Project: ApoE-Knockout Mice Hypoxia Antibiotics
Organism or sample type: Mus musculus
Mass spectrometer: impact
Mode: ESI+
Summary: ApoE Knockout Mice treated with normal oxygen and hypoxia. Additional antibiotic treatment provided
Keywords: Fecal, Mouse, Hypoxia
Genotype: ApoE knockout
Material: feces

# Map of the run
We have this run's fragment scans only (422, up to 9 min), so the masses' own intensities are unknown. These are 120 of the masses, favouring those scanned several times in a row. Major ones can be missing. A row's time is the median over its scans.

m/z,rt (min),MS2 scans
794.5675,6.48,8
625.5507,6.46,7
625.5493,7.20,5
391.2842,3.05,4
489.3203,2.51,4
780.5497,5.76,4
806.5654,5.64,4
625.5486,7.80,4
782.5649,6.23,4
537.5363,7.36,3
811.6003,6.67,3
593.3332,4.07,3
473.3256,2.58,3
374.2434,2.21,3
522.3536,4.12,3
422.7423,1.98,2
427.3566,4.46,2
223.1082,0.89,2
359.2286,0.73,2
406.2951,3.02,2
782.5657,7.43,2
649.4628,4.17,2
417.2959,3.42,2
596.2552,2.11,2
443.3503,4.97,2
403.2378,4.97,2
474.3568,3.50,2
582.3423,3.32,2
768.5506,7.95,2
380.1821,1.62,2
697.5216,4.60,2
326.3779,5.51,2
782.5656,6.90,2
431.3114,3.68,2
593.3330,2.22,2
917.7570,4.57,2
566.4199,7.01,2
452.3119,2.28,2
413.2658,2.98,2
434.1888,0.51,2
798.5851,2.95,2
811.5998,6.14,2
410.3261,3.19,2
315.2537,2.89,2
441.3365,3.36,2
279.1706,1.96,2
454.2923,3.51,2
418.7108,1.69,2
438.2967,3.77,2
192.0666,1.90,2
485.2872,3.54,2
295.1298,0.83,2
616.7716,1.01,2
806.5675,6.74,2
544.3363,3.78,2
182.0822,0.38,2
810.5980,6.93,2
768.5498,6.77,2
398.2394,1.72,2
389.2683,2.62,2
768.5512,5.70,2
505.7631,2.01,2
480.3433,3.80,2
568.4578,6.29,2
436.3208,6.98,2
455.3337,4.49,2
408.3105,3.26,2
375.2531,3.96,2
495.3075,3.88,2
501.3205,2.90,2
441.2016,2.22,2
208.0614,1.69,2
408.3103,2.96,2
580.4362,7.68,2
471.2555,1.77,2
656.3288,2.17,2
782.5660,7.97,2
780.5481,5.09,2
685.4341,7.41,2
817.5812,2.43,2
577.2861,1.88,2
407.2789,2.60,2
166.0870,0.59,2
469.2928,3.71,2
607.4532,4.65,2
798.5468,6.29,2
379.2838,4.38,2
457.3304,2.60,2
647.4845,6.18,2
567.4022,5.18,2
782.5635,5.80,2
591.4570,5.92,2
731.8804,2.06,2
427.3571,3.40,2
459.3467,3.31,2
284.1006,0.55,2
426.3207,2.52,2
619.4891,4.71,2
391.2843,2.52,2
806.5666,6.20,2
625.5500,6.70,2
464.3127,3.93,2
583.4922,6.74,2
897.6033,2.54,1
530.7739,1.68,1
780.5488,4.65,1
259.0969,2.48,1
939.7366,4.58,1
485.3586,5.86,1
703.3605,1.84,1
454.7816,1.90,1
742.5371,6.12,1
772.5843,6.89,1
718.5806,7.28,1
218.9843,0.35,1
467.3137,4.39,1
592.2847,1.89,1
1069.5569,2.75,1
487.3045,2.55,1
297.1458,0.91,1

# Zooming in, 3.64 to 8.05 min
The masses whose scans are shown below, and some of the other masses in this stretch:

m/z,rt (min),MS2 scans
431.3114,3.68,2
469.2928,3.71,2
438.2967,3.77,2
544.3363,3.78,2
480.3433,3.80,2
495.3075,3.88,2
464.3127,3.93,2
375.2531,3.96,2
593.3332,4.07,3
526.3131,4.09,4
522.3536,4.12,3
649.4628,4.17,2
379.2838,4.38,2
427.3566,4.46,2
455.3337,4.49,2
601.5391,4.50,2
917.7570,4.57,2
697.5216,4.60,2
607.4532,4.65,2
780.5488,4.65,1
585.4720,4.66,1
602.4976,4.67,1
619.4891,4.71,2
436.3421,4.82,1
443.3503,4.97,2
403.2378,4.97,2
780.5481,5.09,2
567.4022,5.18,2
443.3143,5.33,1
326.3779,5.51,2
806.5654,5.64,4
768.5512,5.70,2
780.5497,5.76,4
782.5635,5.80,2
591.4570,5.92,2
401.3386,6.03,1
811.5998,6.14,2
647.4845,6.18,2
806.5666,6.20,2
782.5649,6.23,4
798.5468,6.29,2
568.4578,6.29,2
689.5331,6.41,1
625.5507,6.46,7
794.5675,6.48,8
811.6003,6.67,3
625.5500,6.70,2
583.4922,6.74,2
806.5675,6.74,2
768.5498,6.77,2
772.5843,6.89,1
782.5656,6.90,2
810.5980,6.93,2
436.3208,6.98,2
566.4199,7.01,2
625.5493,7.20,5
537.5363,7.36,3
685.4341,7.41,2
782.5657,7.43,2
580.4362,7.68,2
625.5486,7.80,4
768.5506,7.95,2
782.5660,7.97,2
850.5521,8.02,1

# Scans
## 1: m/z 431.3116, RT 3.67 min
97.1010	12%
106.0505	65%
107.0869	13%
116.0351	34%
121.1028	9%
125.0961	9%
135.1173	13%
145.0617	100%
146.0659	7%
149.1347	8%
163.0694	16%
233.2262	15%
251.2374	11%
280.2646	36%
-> [M+H]+ of C22H42N2O6; a weak lead is N-3-hydroxy-13-methyl-hexadecanoyl glycyl-serine, CC(C)CCCCCCCCCCCC(O)CC(=O)NCC(=O)NC(CO)C(=O)O or something close to it. Likely class: Carboxylic acids and derivatives.
Annotated peaks:
- 280.2646 C18H34NO+
- 251.2374 C17H31O+
- 233.2262 C17H29+
- 145.0617 C5H9N2O3+
- 135.1173 C10H15+
- 125.0961 C8H13O+
- 116.0351 C4H6NO3+
- 107.0869 C8H11+
- 106.0505 C3H8NO3+
- 97.1010 C7H13+

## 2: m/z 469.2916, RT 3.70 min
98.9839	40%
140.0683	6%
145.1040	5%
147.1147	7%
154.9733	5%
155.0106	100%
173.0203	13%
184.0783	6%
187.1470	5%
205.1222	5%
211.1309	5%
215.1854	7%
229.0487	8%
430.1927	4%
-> A weak lead: LPG O-16:1, C22H45O8P, [M+H]+.
Annotated peaks:
- 229.0487 C6H14O7P+
- 205.1222 C13H17O2+
- 155.0106 C3H8O5P+
- 98.9839 H4O4P+

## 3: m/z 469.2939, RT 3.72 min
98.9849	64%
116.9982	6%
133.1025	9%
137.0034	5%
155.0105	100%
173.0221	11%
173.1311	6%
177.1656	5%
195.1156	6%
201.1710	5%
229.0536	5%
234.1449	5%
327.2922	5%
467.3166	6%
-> Ion formula probably C22H46O8P+. A better scan would help confirm this.
Annotated peaks:
- 327.2922 C20H39O3+
- 195.1156 C8H20O3P+
- 177.1656 C13H21+
- 173.0221 C3H10O6P+
- 155.0105 C3H8O5P+
- 133.1025 C10H13+
- 98.9849 H4O4P+

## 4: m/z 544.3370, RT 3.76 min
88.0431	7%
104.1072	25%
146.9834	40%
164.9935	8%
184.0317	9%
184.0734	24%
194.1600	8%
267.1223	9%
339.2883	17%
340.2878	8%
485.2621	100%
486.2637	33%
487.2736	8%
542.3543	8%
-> Ion formula probably C26H52NNaO7P+.

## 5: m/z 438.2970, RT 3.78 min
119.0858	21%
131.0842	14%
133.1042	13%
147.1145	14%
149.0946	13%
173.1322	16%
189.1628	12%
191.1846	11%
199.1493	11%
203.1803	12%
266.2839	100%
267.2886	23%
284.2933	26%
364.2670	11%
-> A weak lead: LPE O-16:1, C21H44NO6P, [M+H]+. A better scan would help confirm this.
Annotated peaks:
- 266.2839 C18H36N+
- 203.1803 C15H23+
- 199.1493 C15H19+
- 173.1322 C13H17+
- 119.0858 C9H11+

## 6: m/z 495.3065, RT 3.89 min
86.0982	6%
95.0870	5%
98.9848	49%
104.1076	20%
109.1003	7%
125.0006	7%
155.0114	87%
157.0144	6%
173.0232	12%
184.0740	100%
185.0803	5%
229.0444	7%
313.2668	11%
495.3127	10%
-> Fragments with one fitting formula: 104.1076 C5H14NO+, 95.0870 C7H11+.

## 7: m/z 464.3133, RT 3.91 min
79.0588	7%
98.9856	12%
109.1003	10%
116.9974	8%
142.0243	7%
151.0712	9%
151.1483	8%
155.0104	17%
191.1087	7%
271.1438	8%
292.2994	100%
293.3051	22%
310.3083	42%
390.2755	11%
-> Probably LPE O-18:2, C23H46NO6P, as [M+H]+.
Annotated peaks:
- 292.2994 C20H38N+
- 191.1087 C12H15O2+
- 155.0104 C3H8O5P+
- 151.1483 C11H19+
- 98.9856 H4O4P+

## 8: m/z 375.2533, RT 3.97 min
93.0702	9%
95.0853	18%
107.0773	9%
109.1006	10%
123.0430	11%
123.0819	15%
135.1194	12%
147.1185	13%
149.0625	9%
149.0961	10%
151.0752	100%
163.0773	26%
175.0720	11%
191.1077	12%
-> Ion formula probably C23H35O4+.
Annotated peaks:
- 191.1077 C12H15O2+
- 151.0752 C9H11O2+
- 149.0961 C10H13O+
- 147.1185 C11H15+
- 123.0819 C8H11O+
- 95.0853 C7H11+
- 93.0702 C7H9+

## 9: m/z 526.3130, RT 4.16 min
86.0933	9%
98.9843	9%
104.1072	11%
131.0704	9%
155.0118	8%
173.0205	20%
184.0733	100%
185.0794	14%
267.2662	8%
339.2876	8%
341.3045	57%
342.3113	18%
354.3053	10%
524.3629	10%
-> A weak lead: LPS 18:0, C24H48NO9P, [M+H]+.
Annotated peaks:
- 341.3045 C21H41O3+
- 184.0733 C5H15NO4P+
- 155.0118 C3H8O5P+
- 131.0704 C6H11O3+
- 104.1072 C5H14NO+
- 98.9843 H4O4P+

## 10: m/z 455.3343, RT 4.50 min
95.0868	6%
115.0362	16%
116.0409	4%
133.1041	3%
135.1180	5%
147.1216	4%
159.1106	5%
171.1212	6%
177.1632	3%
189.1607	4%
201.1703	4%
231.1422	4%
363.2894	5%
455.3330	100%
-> Composition C24H48NaO6+; not identified further. A better scan would help confirm this.

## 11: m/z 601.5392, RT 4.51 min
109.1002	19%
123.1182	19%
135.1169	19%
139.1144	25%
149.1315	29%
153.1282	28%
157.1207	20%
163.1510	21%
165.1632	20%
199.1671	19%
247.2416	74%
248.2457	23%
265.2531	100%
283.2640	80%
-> Ion formula probably C36H73O6+.

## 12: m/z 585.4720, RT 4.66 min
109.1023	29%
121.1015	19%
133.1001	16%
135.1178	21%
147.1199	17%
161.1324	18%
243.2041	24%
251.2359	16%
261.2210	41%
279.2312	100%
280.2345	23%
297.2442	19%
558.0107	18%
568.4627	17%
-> Fragments with one fitting formula: 161.1324 C12H17+, 135.1178 C10H15+, 121.1015 C9H13+, 109.1023 C8H13+.

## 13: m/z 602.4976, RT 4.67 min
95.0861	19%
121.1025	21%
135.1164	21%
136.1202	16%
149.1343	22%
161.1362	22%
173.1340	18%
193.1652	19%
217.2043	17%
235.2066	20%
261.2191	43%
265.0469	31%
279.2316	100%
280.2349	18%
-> Ion formula probably C34H68NO7+.

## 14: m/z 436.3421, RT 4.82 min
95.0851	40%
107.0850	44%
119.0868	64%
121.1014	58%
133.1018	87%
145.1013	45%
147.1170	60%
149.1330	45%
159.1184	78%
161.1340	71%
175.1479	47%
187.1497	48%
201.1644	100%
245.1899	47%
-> Composition C26H46NO4+; not identified further. A better scan would help confirm this.
Annotated peaks:
- 245.1899 C17H25O+
- 201.1644 C15H21+
- 187.1497 C14H19+
- 175.1479 C13H19+
- 161.1340 C12H17+
- 159.1184 C12H15+
- 149.1330 C11H17+
- 147.1170 C11H15+
- 145.1013 C11H13+
- 133.1018 C10H13+
- 121.1014 C9H13+
- 119.0868 C9H11+
- 107.0850 C8H11+
- 95.0851 C7H11+

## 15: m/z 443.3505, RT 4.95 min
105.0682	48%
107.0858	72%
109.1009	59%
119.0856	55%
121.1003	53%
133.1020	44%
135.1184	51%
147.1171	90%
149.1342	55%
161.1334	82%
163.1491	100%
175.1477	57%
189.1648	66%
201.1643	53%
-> Likely formula C27H48O3 ([M+Na]+, ion C27H48NaO3+).
Structure candidates for C27H48O3 [M+Na]+, most likely first:
- Cholestane-3,5,6-triol, CC(C)CCCC(C)C1CCC2C3CC(O)C4(O)CC(O)CCC4(C)C3CCC12C: 16%
- 5beta-cholestane-3alpha,7alpha,12alpha-triol, CC(C)CCCC(C)C1CCC2C3C(O)CC4CC(O)CCC4(C)C3CC(O)C12C: 10%
- CC(CO)CCCC(C)C1CCC2C3CC(O)C4CC(O)CCC4(C)C3CCC12C: 6%
- 5beta-Cholestane-3beta,7alpha,25-triol, CC(CCCC(C)(C)O)C1CCC2C3C(O)CC4CC(O)CCC4(C)C3CCC12C: 5%
- CC(C)CCCC(C)C1CCC2C3CCC4(OO)CC(O)CCC4(C)C3CCC12C: 4%
- not listed: 59%
Annotated peaks:
- 201.1643 C15H21+
- 189.1648 C14H21+
- 163.1491 C12H19+
- 161.1334 C12H17+
- 149.1342 C11H17+
- 147.1171 C11H15+
- 135.1184 C10H15+
- 133.1020 C10H13+
- 119.0856 C9H11+
- 109.1009 C8H13+
- 107.0858 C8H11+

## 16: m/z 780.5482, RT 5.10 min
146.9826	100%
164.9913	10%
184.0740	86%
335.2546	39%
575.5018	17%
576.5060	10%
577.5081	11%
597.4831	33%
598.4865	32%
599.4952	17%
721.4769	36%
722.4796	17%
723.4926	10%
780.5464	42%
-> A weak lead: PC 34:2, C42H80NO8P, [M+Na]+.
Annotated peaks:
- 780.5464 precursor
- 723.4926 C39H73NaO8P+ loss of C3H7N
- 721.4769 C39H71NaO8P+ loss of C3H9N
- 575.5018 C35H68NaO4+
- 146.9826 C2H5NaO4P+

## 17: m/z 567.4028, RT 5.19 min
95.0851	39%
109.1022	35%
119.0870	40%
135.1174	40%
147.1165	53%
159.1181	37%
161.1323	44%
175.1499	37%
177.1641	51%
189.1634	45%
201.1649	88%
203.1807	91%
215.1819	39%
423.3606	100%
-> Ion formula probably C36H55O5+.
Structure candidates for C36H56O6 [M+H-H2O]+, most likely first:
- CC1=C(O)C(=O)CC(OC2CC(C)(C)CC3C4=CCC5C6(C)CCC(O)C(C)(CO)C6CCC5(C)C4(C)CCC23C)O1: 14%
- not listed: 86%
Annotated peaks:
- 203.1807 C15H23+
- 201.1649 C15H21+
- 177.1641 C13H21+
- 175.1499 C13H19+
- 161.1323 C12H17+
- 159.1181 C12H15+
- 147.1165 C11H15+
- 135.1174 C10H15+
- 119.0870 C9H11+
- 109.1022 C8H13+
- 95.0851 C7H11+

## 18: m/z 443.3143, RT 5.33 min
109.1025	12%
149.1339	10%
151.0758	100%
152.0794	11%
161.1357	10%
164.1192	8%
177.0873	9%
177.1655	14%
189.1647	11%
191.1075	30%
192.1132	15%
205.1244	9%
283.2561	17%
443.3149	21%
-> Ion formula probably C28H43O4+.
Structure candidates for C28H42O4 [M+H]+, most likely first:
- CC(=CCCC(C)=CCCC1(C)CCc2cc(O)c(C)c(C)c2O1)CCC=C(CO)CO: 15%
- atomaric acid, COc1cc(C)c(O)c(CC2(C)C(C)CCC3(C)C(CCC(=O)O)C(=C(C)C)CCC23)c1: 13%
- CC(=CCCC1(C)CCc2c(C)c(O)cc(C)c2O1)CCC=C(C)CCCC(C)C(=O)O: 13%
- COc1cc(C)c2c(c1)CCC(C)(CCC=C(C)CCC=C(C)CCCC(C)C(=O)O)O2: 11%
- not listed: 48%
Annotated peaks:
- 443.3149 precursor
- 205.1244 C13H17O2+
- 191.1075 C12H15O2+
- 189.1647 C14H21+
- 177.1655 C13H21+
- 151.0758 C9H11O2+
- 149.1339 C11H17+
- 109.1025 C8H13+

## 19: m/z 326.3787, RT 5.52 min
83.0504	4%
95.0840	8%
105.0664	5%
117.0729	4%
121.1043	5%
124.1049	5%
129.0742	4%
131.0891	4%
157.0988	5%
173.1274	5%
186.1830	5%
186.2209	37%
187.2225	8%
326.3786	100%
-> Ion formula probably C22H48N+.

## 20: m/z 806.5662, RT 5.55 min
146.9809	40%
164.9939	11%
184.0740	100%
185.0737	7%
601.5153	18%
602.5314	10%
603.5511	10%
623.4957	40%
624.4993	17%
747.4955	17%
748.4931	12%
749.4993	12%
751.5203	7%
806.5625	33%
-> Likely formula C46H80NO8P ([M+H]+, ion C46H81NO8P+). Likely class: Glycerophospholipids.
Annotated peaks:
- 749.4993 C42H72NO8P+•
- 748.4931 C42H71NO8P+ loss of C4H10
- 747.4955 C43H72O8P+ loss of C3H9N
- 184.0740 C5H15NO4P+

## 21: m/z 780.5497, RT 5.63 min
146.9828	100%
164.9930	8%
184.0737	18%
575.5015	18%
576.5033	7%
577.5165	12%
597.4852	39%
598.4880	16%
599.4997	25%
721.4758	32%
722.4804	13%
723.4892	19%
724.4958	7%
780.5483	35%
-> A weak lead: PC 34:2, C42H80NO8P, [M+Na]+.
Annotated peaks:
- 780.5483 precursor
- 724.4958 C38H72NNaO8P+ loss of C4H8
- 575.5015 C35H68NaO4+
- 164.9930 C2H7NaO5P+
- 146.9828 C2H5NaO4P+

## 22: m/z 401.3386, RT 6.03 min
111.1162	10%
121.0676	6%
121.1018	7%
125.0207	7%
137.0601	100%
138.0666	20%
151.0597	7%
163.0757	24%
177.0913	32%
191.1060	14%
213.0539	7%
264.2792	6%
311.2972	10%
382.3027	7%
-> Likely formula C27H44O2 ([M+H]+, ion C27H45O2+). A better scan would help confirm this.
Structure candidates for C27H44O2 [M+H]+, most likely first:
- 2,8-dimethyl-2-(4,8,12-trimethyltridecyl)chromen-6-ol, Cc1cc(O)cc2c1OC(C)(CCCC(C)CCCC(C)CCCC(C)C)C=C2: 16%
- CC(=CCCC(C)CCCC1(C)CCc2cc(O)cc(C)c2O1)CCCC(C)C: 9%
- CC(C)=CCCC(C)CCCC(C)CCCC1(C)CCc2cc(O)cc(C)c2O1: 8%
- CC(=CCCC1(C)CCc2cc(O)cc(C)c2O1)CCCC(C)CCCC(C)C: 6%
- not listed: 61%
Annotated peaks:
- 311.2972 C20H39O2+ loss of C7H6
- 177.0913 C11H13O2+
- 163.0757 C10H11O2+
- 137.0601 C8H9O2+
- 121.1018 C9H13+

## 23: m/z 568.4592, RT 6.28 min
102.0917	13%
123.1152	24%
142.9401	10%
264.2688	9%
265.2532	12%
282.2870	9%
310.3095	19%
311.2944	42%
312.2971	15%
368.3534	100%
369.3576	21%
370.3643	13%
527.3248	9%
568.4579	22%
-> Ion formula probably C33H62NO6+. A better scan would help confirm this.
Annotated peaks:
- 568.4579 precursor
- 368.3534 C23H46NO2+
- 311.2944 C20H39O2+
- 265.2532 C18H33O+
- 264.2688 C18H34N+
- 102.0917 C5H12NO+

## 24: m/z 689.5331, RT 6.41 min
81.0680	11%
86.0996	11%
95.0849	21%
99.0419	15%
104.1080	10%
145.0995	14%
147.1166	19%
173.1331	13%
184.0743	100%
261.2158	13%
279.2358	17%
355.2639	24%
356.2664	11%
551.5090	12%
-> Fragments with one fitting formula: 173.1331 C13H17+, 104.1080 C5H14NO+.

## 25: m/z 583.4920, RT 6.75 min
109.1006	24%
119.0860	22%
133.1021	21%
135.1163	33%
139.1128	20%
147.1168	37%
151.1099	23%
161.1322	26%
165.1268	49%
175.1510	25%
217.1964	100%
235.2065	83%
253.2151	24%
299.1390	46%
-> Fragments with one fitting formula: 147.1168 C11H15+, 139.1128 C9H15O+, 133.1021 C10H13+, 119.0860 C9H11+.

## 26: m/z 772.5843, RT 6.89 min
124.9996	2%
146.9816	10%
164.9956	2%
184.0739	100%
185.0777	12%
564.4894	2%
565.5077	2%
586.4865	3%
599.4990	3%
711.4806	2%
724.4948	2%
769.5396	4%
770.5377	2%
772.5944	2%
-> Ion formula probably C43H83NO8P+.
Annotated peaks:
- 772.5944 precursor
- 184.0739 C5H15NO4P+

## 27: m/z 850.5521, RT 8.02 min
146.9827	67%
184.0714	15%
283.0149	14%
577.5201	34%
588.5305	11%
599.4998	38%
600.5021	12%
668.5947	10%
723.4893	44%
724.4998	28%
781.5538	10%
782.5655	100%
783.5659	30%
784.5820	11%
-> Unknown.

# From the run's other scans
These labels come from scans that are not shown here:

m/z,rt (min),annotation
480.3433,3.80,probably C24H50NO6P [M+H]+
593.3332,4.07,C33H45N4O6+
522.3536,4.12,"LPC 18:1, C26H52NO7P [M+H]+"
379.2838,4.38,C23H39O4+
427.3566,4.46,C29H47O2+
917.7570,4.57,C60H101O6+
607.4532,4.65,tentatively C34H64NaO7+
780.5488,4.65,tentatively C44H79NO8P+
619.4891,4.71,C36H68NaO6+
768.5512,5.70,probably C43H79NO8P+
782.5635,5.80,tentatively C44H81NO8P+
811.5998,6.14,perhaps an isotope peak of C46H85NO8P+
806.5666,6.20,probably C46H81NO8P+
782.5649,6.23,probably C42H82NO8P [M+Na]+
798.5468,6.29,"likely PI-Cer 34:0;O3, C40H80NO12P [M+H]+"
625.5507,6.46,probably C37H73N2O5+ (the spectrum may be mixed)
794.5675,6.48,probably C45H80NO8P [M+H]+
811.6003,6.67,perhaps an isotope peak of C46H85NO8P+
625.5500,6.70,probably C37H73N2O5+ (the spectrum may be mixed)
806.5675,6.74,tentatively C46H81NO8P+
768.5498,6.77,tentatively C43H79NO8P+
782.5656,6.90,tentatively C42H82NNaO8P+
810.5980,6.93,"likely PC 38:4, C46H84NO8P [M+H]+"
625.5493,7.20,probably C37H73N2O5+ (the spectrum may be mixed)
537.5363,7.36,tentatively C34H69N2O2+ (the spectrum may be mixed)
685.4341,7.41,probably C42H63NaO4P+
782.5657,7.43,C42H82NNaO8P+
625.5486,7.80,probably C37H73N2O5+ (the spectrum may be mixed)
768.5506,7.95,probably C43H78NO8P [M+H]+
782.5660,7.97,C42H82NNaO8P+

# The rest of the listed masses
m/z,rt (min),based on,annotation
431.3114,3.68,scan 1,"tentatively N-3-hydroxy-13-methyl-hexadecanoyl glycyl-serine or an isomer, C22H42N2O6 [M+H]+"
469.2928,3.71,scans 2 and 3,"tentatively LPG O-16:1, C22H45O8P [M+H]+"
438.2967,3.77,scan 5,"tentatively LPE O-16:1, C21H44NO6P [M+H]+"
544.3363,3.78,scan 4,tentatively C26H52NNaO7P+
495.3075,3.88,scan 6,unassigned
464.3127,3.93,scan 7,"likely LPE O-18:2, C23H46NO6P [M+H]+"
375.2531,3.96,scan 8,tentatively C23H35O4+
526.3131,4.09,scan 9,"tentatively LPS 18:0, C24H48NO9P [M+H]+"
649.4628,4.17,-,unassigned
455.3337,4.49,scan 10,probably C24H48NaO6+
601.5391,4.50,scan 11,tentatively C36H73O6+
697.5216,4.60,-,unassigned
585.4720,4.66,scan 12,unassigned
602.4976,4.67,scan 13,tentatively C34H68NO7+
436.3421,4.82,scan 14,probably C26H46NO4+
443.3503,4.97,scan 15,probably C27H48O3 [M+Na]+
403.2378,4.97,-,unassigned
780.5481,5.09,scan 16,"tentatively PC 34:2, C42H80NO8P [M+Na]+"
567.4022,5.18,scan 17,tentatively C36H55O5+
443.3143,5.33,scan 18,tentatively C28H43O4+
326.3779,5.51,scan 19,tentatively C22H48N+
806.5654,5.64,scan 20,probably C46H80NO8P [M+H]+
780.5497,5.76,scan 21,"tentatively PC 34:2, C42H80NO8P [M+Na]+"
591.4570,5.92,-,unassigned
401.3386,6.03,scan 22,probably C27H44O2 [M+H]+
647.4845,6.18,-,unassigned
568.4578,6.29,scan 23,tentatively C33H62NO6+
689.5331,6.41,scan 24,unassigned
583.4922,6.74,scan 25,unassigned
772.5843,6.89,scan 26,tentatively C43H83NO8P+
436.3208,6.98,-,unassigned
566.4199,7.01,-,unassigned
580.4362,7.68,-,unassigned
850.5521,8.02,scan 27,unassigned